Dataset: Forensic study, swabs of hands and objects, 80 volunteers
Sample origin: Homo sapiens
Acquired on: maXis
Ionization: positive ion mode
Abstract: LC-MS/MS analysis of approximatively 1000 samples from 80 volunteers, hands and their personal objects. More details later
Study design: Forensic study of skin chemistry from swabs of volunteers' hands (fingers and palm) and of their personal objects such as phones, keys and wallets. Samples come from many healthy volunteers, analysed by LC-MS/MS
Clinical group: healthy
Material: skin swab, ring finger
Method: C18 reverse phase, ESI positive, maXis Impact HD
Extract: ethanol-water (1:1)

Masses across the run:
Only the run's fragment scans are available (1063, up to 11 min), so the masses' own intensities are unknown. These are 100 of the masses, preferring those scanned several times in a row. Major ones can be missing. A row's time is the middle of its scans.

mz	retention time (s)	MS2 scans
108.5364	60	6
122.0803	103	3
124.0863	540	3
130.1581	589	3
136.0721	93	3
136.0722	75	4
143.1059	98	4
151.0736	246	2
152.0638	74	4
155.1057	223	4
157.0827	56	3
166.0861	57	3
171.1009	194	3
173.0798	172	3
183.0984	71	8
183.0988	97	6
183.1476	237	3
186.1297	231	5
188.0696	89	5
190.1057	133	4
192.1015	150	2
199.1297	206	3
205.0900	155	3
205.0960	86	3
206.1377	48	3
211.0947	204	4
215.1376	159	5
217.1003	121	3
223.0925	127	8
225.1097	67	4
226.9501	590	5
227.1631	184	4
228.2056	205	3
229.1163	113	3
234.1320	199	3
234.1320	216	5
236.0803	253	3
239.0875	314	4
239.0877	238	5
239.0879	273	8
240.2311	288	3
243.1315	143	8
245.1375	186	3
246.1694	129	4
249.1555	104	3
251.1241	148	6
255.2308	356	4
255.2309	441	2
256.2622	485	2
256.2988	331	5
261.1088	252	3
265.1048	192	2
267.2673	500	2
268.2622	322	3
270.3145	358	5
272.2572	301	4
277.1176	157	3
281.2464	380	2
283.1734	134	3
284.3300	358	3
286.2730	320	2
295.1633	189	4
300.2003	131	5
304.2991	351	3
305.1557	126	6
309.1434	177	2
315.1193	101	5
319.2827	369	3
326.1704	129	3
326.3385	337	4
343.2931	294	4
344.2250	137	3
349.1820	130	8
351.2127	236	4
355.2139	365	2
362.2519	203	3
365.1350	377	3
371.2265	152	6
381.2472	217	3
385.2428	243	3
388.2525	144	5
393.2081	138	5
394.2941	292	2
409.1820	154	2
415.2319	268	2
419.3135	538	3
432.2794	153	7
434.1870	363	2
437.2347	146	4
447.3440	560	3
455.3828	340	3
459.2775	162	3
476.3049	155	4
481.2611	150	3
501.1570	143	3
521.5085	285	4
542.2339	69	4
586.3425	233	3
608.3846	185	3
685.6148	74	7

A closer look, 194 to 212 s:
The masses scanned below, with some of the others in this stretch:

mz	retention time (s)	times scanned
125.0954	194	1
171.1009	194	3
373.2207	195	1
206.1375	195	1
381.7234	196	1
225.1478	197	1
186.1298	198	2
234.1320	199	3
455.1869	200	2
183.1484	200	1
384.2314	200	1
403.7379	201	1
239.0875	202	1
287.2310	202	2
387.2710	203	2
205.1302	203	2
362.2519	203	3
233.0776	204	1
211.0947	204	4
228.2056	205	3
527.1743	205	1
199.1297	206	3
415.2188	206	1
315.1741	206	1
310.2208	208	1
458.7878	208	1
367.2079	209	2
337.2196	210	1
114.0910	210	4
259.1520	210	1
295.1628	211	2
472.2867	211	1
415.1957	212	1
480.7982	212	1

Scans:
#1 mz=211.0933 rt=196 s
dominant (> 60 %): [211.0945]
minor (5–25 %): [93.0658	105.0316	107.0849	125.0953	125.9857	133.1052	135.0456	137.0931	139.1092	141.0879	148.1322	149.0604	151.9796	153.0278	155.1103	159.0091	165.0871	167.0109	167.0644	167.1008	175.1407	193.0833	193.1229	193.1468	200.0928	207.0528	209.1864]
Precursor loses H2O to 193.0833, CH2O2 to 165.0871, C2H2O3 to 137.0931. Peaks explained: 193.0833 C9H14NaO3+, 165.0871 C8H14NaO2+. Best ion formula, uncertain: C9H16NaO4+.

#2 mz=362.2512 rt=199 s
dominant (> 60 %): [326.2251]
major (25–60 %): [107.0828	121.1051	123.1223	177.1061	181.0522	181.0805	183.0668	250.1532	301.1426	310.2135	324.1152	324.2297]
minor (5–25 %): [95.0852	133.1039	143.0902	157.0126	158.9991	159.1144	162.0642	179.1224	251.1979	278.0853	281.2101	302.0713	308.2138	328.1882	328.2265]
Best ion formula, uncertain: C18H36NO6+. A better scan would help confirm this. Much of the strong signal is not assigned to this ion.

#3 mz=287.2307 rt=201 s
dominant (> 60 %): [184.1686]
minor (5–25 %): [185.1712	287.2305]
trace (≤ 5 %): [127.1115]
Best ion formula, uncertain: C15H31N2O3+. A better scan would help confirm this.

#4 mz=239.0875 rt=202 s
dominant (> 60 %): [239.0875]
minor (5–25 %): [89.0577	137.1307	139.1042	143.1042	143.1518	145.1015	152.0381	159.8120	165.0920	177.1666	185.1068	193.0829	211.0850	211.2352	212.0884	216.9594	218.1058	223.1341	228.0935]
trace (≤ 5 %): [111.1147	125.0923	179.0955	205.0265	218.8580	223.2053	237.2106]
Precursor loses CH2O2 to 193.0829.

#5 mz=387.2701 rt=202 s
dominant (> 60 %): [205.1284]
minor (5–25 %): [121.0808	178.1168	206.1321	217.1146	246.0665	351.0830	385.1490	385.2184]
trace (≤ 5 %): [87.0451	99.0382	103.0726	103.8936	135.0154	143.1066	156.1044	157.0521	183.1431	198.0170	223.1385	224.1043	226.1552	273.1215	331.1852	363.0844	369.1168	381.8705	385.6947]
Best ion formula, uncertain: C20H36N4NaO2+. A better scan would help confirm this. Much of the strong signal is not assigned to this ion.

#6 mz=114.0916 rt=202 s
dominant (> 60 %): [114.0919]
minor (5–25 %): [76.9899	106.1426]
Ion formula C6H12NO+; adduct and structure open. A better scan would help confirm this.

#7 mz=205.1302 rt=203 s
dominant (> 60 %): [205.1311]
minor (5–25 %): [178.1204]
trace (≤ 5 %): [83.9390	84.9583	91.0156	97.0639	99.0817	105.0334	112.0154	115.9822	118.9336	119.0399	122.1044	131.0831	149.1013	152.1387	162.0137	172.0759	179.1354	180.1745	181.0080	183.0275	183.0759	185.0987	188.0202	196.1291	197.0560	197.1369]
Precursor loses HCN to 178.1204. Ion formula C10H18N2NaO+; adduct and structure open. This ion alone may not settle the call.

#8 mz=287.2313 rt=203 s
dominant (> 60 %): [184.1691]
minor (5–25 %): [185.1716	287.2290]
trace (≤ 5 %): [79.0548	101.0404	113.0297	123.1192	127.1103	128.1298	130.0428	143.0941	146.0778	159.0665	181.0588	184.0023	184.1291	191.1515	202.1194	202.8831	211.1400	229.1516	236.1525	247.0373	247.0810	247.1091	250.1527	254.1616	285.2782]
[M+H]+ of C15H30N2O3, probably carboxymethyl-dimethyl-[3-(octanoylamino)propyl]azanium, CCCCCCCC(=O)NCCC[N+](C)(C)CC(=O)[O-]. A better scan would help confirm this.
Chance of each structure for C15H30N2O3 [M+H]+: carboxymethyl-dimethyl-[3-(octanoylamino)propyl]azanium, CCCCCCCC(=O)NCCC[N+](C)(C)CC(=O)[O-] 0.77; other 0.23

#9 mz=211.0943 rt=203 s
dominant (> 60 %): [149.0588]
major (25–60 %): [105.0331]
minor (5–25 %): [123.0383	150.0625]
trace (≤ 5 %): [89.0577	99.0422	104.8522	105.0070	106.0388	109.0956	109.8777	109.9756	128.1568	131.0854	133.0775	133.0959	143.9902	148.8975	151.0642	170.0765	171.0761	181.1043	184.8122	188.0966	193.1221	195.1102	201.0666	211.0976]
Likely formula C11H14O4 ([M+H]+, ion C11H15O4+). A better scan would help confirm this.
Chance of each structure for C11H14O4 [M+H]+: 2-(2-Hydroxyethoxy)ethyl benzoate, O=C(OCCOCCO)c1ccccc1 0.32; other 0.68

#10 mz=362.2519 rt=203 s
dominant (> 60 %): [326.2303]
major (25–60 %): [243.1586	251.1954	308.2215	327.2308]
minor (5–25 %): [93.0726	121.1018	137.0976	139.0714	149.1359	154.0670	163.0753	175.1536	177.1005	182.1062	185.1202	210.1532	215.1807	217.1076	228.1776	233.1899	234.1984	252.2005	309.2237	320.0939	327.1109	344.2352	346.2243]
Precursor loses 2 H2O to 326.2303, 3 H2O to 308.2215. Small ions: 121.1018 C9H13+.

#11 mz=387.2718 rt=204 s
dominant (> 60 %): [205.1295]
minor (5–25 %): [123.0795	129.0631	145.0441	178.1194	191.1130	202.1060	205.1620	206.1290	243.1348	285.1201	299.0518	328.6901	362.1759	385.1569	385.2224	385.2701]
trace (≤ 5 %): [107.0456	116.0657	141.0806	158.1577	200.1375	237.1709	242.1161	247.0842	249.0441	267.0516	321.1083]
Ion formula C20H36N4NaO2+; adduct and structure open. A better scan would help confirm this.

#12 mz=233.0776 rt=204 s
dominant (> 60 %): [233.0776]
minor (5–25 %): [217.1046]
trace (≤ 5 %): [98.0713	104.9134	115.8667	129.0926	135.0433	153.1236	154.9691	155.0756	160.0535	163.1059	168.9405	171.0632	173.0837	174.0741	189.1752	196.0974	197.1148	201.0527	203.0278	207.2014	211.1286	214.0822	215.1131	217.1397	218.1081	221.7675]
Comes out with scan 9, and the two masses fit one molecule, C11H14O4, as [M+H]+ there and [M+Na]+ here. The ion is then C11H14NaO4+.

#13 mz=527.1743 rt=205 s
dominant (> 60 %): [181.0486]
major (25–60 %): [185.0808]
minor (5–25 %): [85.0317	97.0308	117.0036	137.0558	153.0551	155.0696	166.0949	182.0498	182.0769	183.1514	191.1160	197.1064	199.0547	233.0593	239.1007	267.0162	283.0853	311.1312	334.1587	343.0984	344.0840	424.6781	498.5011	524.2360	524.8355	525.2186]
Assigned product ions: 185.0808 C9H13O4+, 181.0486 C9H9O4+, 153.0551 C8H9O3+. Ion formula C24H31O13+; adduct and structure open.

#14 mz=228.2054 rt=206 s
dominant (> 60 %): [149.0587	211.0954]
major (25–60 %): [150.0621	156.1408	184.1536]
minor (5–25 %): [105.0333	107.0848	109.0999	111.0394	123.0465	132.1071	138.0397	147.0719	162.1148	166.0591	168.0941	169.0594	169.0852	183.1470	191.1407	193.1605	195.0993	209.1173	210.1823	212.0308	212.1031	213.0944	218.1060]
Precursor loses C2H7N to 183.1470.

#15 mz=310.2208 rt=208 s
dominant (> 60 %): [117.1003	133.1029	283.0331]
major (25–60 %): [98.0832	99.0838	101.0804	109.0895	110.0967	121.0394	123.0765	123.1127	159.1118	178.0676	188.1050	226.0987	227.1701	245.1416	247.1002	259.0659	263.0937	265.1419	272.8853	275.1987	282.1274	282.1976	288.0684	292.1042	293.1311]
Best ion formula, uncertain: C14H32NO6+. A better scan would help confirm this. Much of the strong signal is not assigned to this ion.

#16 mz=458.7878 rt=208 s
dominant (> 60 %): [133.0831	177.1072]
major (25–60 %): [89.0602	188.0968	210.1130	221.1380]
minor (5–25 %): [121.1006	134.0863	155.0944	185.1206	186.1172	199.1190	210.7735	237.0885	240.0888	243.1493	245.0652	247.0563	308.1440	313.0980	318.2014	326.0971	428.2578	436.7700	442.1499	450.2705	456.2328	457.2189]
Small ions: 121.1006 C9H13+, 89.0602 C4H9O2+.

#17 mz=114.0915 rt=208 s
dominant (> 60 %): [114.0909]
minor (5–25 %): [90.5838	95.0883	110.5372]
Ion formula C6H12NO+; adduct and structure open. A better scan would help confirm this.

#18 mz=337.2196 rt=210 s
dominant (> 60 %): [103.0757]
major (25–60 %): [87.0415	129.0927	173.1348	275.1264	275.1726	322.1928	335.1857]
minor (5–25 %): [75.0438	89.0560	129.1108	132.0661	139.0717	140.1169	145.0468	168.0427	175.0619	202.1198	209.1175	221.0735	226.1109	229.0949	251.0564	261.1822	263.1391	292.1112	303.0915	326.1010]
Best ion formula, uncertain: C16H33O7+. A better scan would help confirm this. Much of the strong signal is not assigned to this ion.

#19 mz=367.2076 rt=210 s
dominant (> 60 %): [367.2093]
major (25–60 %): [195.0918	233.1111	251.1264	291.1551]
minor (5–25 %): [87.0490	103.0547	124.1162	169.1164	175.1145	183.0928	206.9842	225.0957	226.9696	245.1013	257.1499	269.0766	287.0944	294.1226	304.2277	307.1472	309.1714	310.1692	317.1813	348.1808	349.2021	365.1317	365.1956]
Best ion formula, uncertain: C18H32NaO6+. The call may need more than this one scan. Much of the strong signal is not assigned to this ion.

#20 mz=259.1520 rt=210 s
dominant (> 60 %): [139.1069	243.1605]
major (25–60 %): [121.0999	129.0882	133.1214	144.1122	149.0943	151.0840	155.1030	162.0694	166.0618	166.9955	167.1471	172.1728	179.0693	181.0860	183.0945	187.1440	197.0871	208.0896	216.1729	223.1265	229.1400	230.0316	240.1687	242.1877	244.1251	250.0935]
Small ions: 144.1122 C6H14N3O+, 133.1214 C7H17O2+.

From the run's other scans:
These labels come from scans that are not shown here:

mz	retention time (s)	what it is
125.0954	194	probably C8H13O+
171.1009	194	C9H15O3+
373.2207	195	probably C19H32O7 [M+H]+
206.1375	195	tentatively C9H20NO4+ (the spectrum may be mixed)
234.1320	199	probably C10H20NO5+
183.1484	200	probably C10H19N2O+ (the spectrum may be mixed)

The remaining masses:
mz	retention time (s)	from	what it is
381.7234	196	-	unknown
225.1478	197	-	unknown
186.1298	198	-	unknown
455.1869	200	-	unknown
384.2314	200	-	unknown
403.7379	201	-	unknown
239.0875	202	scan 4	unknown
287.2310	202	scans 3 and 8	likely carboxymethyl-dimethyl-[3-(octanoylamino)propyl]azanium, C15H30N2O3 [M+H]+, usually a lab contaminant
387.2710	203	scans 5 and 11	tentatively C20H36N4NaO2+ (the spectrum may be mixed)
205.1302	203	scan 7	probably C10H18N2NaO+
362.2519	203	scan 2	tentatively C18H36NO6+ (the spectrum may be mixed)
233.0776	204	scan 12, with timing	probably [M+Na]+ of the molecule that gives 211.0947 (C11H14O4)
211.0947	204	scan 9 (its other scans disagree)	probably C11H14O4 [M+H]+
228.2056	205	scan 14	unknown
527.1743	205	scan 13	C24H31O13+
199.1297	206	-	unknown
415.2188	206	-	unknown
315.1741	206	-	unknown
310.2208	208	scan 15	tentatively C14H32NO6+ (the spectrum may be mixed)
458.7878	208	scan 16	unknown
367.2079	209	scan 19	tentatively C18H32NaO6+ (the spectrum may be mixed)
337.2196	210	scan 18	tentatively C16H33O7+ (the spectrum may be mixed)
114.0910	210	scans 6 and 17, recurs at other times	probably C6H12NO+ (perhaps background, or a peak's tail)
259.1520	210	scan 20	unknown
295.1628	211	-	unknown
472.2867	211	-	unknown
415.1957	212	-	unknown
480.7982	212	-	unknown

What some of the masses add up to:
- At 204 s, 2 masses probably come from one molecule, C11H14O4: 211.0947 [M+H]+ and 233.0776 [M+Na]+.